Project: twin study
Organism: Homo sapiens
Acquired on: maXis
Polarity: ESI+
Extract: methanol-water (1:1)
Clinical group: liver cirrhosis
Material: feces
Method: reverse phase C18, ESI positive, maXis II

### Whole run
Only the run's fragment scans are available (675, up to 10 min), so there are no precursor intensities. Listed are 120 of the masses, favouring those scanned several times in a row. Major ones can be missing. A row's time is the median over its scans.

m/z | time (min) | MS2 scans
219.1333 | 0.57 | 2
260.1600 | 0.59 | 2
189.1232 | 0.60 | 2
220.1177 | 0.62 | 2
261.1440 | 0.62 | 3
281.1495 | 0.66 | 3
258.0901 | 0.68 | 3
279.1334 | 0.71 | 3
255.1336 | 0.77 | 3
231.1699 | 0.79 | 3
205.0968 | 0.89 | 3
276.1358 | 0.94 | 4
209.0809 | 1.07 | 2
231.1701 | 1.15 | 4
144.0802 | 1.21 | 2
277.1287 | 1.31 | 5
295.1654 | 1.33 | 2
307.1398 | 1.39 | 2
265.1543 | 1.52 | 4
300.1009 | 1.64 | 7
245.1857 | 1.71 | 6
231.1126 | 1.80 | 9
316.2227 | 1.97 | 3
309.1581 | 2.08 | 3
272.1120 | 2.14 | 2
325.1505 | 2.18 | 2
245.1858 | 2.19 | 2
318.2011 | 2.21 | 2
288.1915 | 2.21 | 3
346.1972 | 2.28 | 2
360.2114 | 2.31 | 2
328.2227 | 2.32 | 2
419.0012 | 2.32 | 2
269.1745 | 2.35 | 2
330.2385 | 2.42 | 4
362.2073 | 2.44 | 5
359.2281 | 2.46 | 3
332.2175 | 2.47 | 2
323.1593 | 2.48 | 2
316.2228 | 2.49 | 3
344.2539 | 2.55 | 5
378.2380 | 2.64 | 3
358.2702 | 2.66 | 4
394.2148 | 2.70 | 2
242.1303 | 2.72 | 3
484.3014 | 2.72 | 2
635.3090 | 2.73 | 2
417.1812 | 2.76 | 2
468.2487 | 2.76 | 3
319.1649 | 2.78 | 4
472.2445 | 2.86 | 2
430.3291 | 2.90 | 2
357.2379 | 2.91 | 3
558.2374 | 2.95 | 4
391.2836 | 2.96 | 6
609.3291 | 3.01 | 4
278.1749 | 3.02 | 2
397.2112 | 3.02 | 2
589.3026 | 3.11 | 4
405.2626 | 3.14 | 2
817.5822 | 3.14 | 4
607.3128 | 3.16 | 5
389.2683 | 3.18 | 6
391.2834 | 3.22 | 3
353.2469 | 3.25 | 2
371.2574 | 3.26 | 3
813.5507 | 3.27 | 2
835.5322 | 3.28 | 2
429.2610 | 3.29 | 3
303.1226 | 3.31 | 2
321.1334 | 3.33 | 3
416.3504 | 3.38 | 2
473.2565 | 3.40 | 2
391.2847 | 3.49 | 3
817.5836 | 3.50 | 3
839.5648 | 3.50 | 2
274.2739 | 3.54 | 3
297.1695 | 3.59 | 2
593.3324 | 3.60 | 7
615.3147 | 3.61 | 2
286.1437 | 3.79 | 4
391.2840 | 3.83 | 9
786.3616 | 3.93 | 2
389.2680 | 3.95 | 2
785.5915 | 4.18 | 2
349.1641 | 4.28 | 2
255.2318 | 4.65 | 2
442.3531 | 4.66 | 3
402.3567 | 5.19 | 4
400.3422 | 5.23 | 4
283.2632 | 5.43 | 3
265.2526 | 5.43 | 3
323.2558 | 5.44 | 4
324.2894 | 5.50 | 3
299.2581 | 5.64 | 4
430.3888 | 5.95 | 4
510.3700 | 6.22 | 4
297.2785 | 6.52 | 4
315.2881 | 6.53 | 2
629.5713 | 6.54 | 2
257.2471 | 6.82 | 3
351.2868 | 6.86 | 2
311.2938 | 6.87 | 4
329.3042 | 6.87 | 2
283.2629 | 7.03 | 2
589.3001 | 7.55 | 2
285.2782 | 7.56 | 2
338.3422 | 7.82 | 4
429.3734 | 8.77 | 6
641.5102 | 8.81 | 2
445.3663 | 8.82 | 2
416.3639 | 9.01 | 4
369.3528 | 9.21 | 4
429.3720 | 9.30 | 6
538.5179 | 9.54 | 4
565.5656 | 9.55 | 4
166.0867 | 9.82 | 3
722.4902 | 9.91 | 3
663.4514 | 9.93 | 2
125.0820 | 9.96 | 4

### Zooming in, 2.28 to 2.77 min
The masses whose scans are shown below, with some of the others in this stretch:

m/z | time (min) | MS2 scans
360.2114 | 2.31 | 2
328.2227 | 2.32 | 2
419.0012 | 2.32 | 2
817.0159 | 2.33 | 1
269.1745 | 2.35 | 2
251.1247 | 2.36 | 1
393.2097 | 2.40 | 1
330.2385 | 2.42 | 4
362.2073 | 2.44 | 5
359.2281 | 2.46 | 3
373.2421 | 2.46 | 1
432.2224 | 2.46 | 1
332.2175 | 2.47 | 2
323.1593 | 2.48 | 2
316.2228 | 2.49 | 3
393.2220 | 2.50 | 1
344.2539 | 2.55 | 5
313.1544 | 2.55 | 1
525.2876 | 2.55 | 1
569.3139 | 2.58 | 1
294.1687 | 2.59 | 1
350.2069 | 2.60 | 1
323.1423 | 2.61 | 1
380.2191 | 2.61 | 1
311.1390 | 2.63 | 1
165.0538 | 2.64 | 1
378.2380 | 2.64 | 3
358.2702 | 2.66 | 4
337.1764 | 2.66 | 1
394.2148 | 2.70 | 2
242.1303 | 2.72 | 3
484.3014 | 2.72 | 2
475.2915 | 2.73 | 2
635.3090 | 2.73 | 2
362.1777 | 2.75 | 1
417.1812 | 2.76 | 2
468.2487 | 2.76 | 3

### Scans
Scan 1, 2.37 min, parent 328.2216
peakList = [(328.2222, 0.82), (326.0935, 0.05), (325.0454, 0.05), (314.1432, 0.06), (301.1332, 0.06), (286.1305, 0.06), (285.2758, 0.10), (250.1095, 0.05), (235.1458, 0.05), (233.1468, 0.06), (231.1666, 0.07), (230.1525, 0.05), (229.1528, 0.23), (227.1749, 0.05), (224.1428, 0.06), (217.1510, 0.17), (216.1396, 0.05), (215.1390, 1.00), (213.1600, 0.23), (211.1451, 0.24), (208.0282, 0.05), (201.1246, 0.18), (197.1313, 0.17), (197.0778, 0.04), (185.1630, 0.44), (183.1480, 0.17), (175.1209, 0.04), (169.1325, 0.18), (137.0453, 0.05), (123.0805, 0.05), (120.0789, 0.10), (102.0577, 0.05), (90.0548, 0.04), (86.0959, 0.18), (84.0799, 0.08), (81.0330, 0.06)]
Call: Tentatively Ile-Pro-Val, CCC(C)C(N)C(=O)N1CCCC1C(=O)NC(C(=O)O)C(C)C or a related isomer (C16H29N3O4, [M+H]+). (p = 0.50).
Ranked candidates for C16H29N3O4 [M+H]+: Ile-Pro-Val, CCC(C)C(N)C(=O)N1CCCC1C(=O)NC(C(=O)O)C(C)C 13%; Leu-Pro-Val, CC(C)CC(N)C(=O)N1CCCC1C(=O)NC(C(=O)O)C(C)C 6%; Leu-Val-Pro, CC(C)CC(N)C(=O)NC(C(=O)N1CCCC1C(=O)O)C(C)C 3%; none of these 78%
Annotated peaks: 81.0330 = C5H5O+; 84.0799 = C5H10N+; 86.0959 = C5H12N+; 90.0548 = C3H8NO2+; 123.0805 = C8H11O+; 169.1325 = C9H17N2O+; 183.1480 = C10H19N2O+; 197.1313 = C15H17+; 213.1600 = C11H21N2O2+; 215.1390 = C10H19N2O3+; 227.1749 = C12H23N2O2+; 229.1528 = C11H21N2O3+ (loss of C5H9NO); 230.1525 = C15H20NO+; 328.2222 = precursor

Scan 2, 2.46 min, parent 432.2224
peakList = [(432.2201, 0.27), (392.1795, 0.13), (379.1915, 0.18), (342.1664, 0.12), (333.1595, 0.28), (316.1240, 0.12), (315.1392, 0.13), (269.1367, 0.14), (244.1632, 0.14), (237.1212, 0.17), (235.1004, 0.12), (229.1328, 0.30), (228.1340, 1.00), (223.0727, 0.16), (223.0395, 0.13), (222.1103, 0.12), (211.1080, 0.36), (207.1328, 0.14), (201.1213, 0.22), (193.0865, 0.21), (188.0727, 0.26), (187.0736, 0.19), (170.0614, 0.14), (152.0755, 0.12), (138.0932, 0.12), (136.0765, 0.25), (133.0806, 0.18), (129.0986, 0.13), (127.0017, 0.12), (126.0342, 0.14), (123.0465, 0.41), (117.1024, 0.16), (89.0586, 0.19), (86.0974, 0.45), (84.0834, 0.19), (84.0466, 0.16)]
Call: Fragments with one fitting formula: 127.0017 C5H3O4+, 117.1024 C5H13N2O+, 89.0586 C4H9O2+. Possible markers: 89.0586 (polyethylene glycol unit). No formula scored well. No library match.

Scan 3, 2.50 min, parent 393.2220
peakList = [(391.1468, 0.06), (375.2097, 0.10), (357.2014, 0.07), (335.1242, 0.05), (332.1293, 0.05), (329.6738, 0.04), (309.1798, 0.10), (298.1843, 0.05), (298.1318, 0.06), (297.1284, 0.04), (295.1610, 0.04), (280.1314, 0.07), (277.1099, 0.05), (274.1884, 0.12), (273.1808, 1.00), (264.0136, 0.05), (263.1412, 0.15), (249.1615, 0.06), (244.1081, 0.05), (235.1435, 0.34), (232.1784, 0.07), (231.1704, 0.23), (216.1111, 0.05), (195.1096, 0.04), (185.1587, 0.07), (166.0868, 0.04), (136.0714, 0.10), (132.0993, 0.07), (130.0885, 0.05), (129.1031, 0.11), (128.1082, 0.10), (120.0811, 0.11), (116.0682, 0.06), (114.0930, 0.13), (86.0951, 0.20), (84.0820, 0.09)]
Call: Losses from the precursor: H2O to 375.2097, C6H10O5 to 231.1704. Fragments with one fitting formula: 120.0811 C8H10N+. No formula scored well. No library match.

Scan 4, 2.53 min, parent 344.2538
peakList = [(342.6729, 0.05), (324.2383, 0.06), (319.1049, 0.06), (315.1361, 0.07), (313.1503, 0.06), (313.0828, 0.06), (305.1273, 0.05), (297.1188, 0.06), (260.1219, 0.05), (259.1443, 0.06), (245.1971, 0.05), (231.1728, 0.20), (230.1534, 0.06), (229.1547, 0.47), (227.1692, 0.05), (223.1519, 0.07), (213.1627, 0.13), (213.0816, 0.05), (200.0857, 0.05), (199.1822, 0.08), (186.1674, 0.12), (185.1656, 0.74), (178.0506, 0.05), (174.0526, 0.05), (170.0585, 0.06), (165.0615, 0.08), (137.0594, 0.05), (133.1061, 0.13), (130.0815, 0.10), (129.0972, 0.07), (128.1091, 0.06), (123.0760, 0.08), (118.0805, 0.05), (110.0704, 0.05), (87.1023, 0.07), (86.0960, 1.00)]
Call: Ion C17H34N3O4+, likely [M+H]+ of C17H33N3O4; structure open. (p = 0.77).
Ranked candidates for C17H33N3O4 [M+H]+: Leu-Val-Ile, CCC(C)C(NC(=O)C(NC(=O)C(N)CC(C)C)C(C)C)C(=O)O 5%; Leu-Val-Leu, CC(C)CC(N)C(=O)NC(C(=O)NC(CC(C)C)C(=O)O)C(C)C 5%; Leu-Ile-Val, CCC(C)C(NC(=O)C(N)CC(C)C)C(=O)NC(C(=O)O)C(C)C 4%; none of these 86%
Annotated peaks: 86.0960 = C5H12N+; 110.0704 = C5H8N3+; 123.0760 = C3H11N2O3+; 137.0594 = C8H9O2+; 170.0585 = C11H8NO+; 213.1627 = C16H21+; 229.1547 = C11H21N2O3+; 230.1534 = C15H20NO+; 231.1728 = C16H23O+

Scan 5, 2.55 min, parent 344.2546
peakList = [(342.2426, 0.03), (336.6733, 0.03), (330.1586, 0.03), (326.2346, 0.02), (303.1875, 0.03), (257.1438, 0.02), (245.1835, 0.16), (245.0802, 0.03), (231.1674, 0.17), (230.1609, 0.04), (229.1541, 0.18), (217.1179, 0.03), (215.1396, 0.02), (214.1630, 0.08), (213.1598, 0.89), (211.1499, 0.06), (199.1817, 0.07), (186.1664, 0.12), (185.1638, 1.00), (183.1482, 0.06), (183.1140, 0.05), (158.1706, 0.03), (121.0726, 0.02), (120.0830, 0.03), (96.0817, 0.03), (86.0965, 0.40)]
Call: Tentatively Ile-Val-Leu, CCC(C)C(N)C(=O)NC(C(=O)NC(CC(C)C)C(=O)O)C(C)C or a related isomer (C17H33N3O4, [M+H]+). (p = 0.51). Likely class: Polypeptides.
Annotated peaks: 86.0965 = C5H12N+; 183.1482 = C10H19N2O+; 185.1638 = C10H21N2O+; 213.1598 = C11H21N2O2+; 229.1541 = C11H21N2O3+

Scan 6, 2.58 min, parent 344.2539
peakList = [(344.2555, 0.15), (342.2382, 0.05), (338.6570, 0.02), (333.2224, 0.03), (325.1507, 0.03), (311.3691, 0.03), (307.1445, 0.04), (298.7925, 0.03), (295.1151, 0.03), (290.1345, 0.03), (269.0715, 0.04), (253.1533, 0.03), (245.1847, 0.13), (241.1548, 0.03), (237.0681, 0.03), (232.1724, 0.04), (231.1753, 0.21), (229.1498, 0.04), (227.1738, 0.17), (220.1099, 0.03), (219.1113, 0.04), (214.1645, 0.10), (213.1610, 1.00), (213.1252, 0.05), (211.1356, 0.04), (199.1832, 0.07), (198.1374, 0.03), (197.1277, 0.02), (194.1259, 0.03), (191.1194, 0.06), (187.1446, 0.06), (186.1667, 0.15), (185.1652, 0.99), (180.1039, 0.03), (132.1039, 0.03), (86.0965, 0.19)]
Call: Tentative composition C17H34N3O4+. A better scan would help confirm this. (p = 0.88).
Ranked candidates for C17H33N3O4 [M+H]+: Val-Ile-Ile, CCC(C)C(NC(=O)C(NC(=O)C(N)C(C)C)C(C)CC)C(=O)O 6%; Leu-Val-Ile, CCC(C)C(NC(=O)C(NC(=O)C(N)CC(C)C)C(C)C)C(=O)O 6%; Ile-Val-Ile, CCC(C)C(N)C(=O)NC(C(=O)NC(C(=O)O)C(C)CC)C(C)C 4%; Val-Ile-Leu, CCC(C)C(NC(=O)C(N)C(C)C)C(=O)NC(CC(C)C)C(=O)O 4%; Ile-Val-Leu, CCC(C)C(N)C(=O)NC(C(=O)NC(CC(C)C)C(=O)O)C(C)C 3%; none of these 77%
Annotated peaks: 86.0965 = C5H12N+; 185.1652 = C10H21N2O+; 187.1446 = C9H19N2O2+; 227.1738 = C12H23N2O2+; 245.1847 = C12H25N2O3+ (loss of C5H9NO); 344.2555 = precursor

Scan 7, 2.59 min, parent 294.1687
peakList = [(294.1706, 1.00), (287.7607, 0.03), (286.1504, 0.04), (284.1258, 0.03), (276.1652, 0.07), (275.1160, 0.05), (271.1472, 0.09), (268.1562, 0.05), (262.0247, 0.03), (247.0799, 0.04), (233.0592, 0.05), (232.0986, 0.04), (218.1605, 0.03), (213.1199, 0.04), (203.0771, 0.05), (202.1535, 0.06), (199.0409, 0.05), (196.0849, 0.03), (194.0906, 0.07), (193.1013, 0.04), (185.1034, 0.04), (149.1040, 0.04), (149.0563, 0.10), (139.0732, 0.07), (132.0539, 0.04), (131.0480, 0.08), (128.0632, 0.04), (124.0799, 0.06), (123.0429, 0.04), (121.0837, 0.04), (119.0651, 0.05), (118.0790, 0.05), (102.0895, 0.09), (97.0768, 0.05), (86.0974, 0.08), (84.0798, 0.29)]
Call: Tentative composition C16H24NO4+.

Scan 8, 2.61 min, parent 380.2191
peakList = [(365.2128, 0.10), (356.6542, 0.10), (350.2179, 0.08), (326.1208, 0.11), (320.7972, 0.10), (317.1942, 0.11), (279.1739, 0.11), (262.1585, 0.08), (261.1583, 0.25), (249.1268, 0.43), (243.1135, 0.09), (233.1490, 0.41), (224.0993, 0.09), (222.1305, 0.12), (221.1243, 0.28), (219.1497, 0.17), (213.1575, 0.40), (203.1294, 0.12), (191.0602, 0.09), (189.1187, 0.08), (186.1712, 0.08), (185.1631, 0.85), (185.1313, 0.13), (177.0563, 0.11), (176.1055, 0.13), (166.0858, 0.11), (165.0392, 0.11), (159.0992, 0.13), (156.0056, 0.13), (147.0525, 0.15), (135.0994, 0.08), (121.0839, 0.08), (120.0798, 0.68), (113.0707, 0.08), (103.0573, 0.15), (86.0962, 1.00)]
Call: Fragments with one fitting formula: 120.0798 C8H10N+, 113.0707 C5H9N2O+, 86.0962 C5H12N+. Possible markers: 120.0798 (phenylalanine immonium), 86.0962 (leucine or isoleucine immonium). No formula scored well. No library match.

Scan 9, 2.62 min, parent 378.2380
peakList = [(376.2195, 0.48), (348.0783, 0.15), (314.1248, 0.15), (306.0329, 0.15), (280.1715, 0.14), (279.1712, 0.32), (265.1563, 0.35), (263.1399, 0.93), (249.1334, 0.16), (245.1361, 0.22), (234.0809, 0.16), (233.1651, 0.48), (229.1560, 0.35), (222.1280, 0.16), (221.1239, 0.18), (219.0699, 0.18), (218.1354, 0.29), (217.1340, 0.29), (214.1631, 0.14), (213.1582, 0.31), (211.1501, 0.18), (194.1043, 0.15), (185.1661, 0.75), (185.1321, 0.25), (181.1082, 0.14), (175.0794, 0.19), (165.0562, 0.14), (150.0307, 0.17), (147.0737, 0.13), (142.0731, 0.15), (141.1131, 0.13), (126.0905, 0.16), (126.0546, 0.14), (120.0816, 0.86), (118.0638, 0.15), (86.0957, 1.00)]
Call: Tentative composition C20H32N3O4+. (p = 0.56).
Ranked candidates for C20H31N3O4 [M+H]+: Ile-Val-Phe, CCC(C)C(N)C(=O)NC(C(=O)NC(Cc1ccccc1)C(=O)O)C(C)C 7%; Ile-Phe-Val, CCC(C)C(N)C(=O)NC(Cc1ccccc1)C(=O)NC(C(=O)O)C(C)C 5%; Val-Ile-Phe, CCC(C)C(NC(=O)C(N)C(C)C)C(=O)NC(Cc1ccccc1)C(=O)O 5%; Leu-Val-Phe, CC(C)CC(N)C(=O)NC(C(=O)NC(Cc1ccccc1)C(=O)O)C(C)C 4%; Leu-Phe-Val, CC(C)CC(N)C(=O)NC(Cc1ccccc1)C(=O)NC(C(=O)O)C(C)C 4%; none of these 75%
Annotated peaks: 86.0957 = C5H12N+; 118.0638 = C8H8N+; 126.0546 = C6H8NO2+; 126.0905 = C7H12NO+; 150.0307 = C8H6O3+•; 165.0562 = C12H7N+•; 181.1082 = C10H15NO2+•; 185.1321 = C14H17+; 194.1043 = C10H14N2O2+•; 213.1582 = C11H21N2O2+; 217.1340 = C13H17N2O+; 229.1560 = C14H19N3+•; 233.1651 = C14H21N2O+; 263.1399 = C17H17N3+•; 279.1712 = C15H23N2O3+ (loss of C5H9NO)

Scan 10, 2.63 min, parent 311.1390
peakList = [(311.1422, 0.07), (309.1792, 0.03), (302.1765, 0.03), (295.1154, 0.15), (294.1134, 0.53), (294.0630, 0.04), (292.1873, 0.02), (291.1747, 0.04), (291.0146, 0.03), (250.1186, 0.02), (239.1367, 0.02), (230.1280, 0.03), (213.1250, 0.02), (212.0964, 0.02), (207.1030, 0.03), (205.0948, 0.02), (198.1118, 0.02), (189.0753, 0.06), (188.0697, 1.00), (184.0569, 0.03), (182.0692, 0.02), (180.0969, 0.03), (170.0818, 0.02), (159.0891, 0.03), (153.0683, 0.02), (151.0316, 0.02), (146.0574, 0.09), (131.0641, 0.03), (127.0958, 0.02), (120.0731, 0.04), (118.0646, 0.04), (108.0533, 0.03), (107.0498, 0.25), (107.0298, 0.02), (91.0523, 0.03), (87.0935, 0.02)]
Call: Ion C18H19N2O3+, likely [M+H]+ of C18H18N2O3; structure open. (p = 0.95).
Ranked candidates for C18H18N2O3 [M+H]+: O=C(O)C(Cc1c[nH]c2ccccc12)NCc1ccc(O)cc1 14%; none of these 86%
Annotated peaks: 107.0498 = C7H7O+; 188.0697 = C11H10NO2+; 294.1134 = C18H16NO3+ (loss of NH3)

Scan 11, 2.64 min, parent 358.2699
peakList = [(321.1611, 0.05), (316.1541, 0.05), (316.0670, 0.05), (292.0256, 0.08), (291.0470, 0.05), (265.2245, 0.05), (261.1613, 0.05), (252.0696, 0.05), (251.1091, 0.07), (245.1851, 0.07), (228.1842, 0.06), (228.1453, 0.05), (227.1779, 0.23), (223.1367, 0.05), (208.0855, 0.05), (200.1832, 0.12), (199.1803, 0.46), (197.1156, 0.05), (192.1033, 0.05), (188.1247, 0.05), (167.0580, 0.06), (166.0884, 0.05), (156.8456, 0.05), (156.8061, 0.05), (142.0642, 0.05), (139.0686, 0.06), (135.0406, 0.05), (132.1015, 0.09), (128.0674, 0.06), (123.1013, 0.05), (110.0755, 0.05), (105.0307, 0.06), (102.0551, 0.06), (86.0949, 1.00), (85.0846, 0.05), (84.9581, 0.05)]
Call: Tentative composition C18H36N3O4+. Some main peaks are unassigned, so the spectrum may be mixed.

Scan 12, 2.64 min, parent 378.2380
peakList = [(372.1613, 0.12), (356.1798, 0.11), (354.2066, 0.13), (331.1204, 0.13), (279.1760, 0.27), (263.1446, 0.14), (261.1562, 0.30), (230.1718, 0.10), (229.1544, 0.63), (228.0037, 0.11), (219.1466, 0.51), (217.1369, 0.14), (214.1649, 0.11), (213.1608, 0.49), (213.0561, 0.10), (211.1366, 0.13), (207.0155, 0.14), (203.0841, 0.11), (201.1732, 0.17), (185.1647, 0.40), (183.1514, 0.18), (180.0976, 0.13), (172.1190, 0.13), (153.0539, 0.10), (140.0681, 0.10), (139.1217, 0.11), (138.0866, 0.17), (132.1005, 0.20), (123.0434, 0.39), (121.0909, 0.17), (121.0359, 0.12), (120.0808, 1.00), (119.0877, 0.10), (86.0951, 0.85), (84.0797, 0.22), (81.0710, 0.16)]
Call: Tentative composition C20H32N3O4+. (p = 0.87).
Ranked candidates for C20H31N3O4 [M+H]+: Val-Ile-Phe, CCC(C)C(NC(=O)C(N)C(C)C)C(=O)NC(Cc1ccccc1)C(=O)O 5%; Val-Phe-Ile, CCC(C)C(NC(=O)C(Cc1ccccc1)NC(=O)C(N)C(C)C)C(=O)O 5%; none of these 90%
Annotated peaks: 84.0797 = C5H10N+; 120.0808 = C8H10N+; 123.0434 = C7H7O2+; 132.1005 = C6H14NO2+; 138.0866 = C3H12N3O3+; 139.1217 = C8H15N2+; 153.0539 = C8H9O3+; 180.0976 = C5H14N3O4+; 185.1647 = C10H21N2O+; 203.0841 = C16H11+; 229.1544 = C11H21N2O3+

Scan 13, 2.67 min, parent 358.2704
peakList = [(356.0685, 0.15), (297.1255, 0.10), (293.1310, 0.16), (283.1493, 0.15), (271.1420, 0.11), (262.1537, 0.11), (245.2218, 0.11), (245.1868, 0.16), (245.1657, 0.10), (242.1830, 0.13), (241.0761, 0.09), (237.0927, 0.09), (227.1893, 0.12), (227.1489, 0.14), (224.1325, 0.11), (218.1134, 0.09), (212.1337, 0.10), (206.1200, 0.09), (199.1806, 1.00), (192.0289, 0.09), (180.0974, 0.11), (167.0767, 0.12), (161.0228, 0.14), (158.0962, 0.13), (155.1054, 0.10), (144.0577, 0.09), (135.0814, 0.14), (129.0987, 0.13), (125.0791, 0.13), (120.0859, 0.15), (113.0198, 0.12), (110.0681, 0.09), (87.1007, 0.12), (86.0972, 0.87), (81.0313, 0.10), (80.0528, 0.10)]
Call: Tentative composition C18H36N3O4+. A better scan would help confirm this.

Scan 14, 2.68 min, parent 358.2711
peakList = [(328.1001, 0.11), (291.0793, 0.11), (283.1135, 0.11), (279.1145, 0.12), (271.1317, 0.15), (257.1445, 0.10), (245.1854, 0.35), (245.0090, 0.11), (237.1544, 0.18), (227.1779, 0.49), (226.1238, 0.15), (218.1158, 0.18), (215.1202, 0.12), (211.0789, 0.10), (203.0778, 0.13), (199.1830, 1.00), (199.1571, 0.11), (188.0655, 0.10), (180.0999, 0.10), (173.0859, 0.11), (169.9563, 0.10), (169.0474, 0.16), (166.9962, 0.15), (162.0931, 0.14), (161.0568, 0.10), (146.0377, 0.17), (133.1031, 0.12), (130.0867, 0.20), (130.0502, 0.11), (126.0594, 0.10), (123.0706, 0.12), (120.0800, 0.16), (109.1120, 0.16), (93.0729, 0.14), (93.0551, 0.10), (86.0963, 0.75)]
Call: Tentative composition C18H36N3O4+. A better scan would help confirm this. Some main peaks are unassigned, so the spectrum may be mixed.

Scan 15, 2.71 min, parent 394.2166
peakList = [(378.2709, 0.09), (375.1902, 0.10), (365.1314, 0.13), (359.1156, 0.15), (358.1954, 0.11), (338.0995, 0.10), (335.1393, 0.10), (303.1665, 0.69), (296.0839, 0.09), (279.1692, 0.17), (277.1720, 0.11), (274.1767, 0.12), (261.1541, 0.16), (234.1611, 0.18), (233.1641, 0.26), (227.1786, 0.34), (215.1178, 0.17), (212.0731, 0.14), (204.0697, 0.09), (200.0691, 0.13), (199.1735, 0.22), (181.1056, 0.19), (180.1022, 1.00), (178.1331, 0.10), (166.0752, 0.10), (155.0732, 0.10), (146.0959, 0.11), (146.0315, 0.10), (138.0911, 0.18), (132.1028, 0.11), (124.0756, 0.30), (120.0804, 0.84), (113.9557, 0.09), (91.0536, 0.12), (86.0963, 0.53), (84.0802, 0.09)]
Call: Losses from the precursor: 2 H2O to 358.1954. Fragments with one fitting formula: 146.0959 C10H12N+, 124.0756 C7H10NO+, 120.0804 C8H10N+, 91.0536 C7H7+, 86.0963 C5H12N+, 84.0802 C5H10N+. Possible markers: 120.0804 (phenylalanine immonium), 86.0963 (leucine or isoleucine immonium). No formula scored well. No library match.

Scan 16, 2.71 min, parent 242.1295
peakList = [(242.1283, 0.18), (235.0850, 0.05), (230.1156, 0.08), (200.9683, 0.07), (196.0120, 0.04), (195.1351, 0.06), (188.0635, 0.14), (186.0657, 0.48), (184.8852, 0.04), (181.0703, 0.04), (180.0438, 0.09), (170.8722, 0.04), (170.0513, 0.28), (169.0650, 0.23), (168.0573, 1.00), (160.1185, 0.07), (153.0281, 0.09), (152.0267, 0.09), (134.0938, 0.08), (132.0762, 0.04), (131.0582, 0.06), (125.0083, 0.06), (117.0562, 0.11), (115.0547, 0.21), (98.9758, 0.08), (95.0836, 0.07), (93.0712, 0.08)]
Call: Tentatively threo-Dihydrobupropion, CC(NC(C)(C)C)C(O)c1cccc(Cl)c1 (C13H20ClNO, [M+H]+). (p = 0.52). Likely class: Benzene and substituted derivatives. A better scan would help confirm this.
Ranked candidates for C13H20ClNO [M+H]+: threo-Dihydrobupropion, CC(NC(C)(C)C)C(O)c1cccc(Cl)c1 52%; CC(NC(C)(C)C)C(O)c1ccccc1Cl (in silico) 3%; none of these 45%
Annotated peaks: 115.0547 = C9H7+; 168.0573 = C9H11ClN+ (loss of C4H10O); 169.0650 = C9H12ClN+•; 242.1283 = precursor

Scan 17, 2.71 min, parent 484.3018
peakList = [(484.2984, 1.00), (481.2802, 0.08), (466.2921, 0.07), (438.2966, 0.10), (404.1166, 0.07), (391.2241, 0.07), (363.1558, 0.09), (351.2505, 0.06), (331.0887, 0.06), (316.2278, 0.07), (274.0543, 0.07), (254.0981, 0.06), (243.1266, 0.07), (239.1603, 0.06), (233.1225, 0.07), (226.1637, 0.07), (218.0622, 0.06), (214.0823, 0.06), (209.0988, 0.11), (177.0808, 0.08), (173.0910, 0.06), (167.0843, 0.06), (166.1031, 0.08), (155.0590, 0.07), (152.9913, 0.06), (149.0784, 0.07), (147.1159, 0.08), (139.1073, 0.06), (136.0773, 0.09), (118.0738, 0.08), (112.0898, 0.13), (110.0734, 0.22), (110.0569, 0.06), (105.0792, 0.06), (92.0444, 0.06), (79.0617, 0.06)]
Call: Losses from the precursor: H2O to 466.2921, CH2O2 to 438.2966. Fragments with one fitting formula: 173.0910 C7H13N2O3+, 147.1159 C11H15+. No formula scored well. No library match.

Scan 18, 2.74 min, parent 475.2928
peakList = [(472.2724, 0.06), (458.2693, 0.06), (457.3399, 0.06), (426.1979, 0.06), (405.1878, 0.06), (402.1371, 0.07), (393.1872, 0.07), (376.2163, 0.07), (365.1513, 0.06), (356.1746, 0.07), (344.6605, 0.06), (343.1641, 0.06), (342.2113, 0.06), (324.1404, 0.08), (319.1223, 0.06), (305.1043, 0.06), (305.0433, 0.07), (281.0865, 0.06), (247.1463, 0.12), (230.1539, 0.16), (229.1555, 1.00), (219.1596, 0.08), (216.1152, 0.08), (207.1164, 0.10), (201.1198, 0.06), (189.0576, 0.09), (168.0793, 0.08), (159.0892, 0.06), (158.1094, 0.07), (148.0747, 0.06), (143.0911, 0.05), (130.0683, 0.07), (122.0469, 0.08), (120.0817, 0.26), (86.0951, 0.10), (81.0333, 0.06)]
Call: Tentative composition C25H39N4O5+. A better scan would help confirm this. (p = 0.70).
Annotated peaks: 81.0333 = C5H5O+; 148.0747 = C9H10NO+; 168.0793 = C12H10N+; 207.1164 = C16H15+; 229.1555 = C14H19N3+•; 230.1539 = C15H20NO+; 247.1463 = C19H19+; 281.0865 = C11H13N4O5+; 343.1641 = C19H23N2O4+

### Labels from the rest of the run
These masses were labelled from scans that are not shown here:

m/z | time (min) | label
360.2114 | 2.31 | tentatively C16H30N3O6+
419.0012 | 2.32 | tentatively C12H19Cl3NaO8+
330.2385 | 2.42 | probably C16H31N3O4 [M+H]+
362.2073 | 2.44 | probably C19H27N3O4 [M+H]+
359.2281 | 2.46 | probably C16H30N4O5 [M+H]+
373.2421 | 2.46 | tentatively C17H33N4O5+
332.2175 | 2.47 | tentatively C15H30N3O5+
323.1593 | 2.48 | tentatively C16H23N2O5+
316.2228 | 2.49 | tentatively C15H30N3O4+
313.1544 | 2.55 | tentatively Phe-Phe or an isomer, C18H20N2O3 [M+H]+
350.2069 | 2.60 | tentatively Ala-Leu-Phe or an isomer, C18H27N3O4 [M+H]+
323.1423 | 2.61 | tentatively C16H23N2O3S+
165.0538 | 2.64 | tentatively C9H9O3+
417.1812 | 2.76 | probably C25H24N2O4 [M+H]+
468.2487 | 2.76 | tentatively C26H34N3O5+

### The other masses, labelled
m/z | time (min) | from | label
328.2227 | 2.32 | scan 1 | tentatively Ile-Pro-Val or an isomer, C16H29N3O4 [M+H]+
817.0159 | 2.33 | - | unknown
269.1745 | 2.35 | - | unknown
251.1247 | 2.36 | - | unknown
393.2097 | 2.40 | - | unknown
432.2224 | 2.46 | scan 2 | unknown
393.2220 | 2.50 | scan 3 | unknown
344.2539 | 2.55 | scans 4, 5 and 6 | tentatively Ile-Val-Leu or an isomer, C17H33N3O4 [M+H]+
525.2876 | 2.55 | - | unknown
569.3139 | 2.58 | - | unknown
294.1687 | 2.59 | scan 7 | tentatively C16H24NO4+
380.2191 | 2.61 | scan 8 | unknown
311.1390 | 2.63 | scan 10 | probably C18H18N2O3 [M+H]+
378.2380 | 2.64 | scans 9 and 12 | tentatively C20H32N3O4+
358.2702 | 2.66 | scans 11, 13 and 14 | tentatively C18H36N3O4+ (the spectrum may be mixed)
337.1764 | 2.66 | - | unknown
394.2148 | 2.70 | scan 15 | unknown
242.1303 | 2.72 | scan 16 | tentatively threo-Dihydrobupropion, C13H20ClNO [M+H]+
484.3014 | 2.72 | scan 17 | unknown
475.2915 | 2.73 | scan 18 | tentatively C25H39N4O5+
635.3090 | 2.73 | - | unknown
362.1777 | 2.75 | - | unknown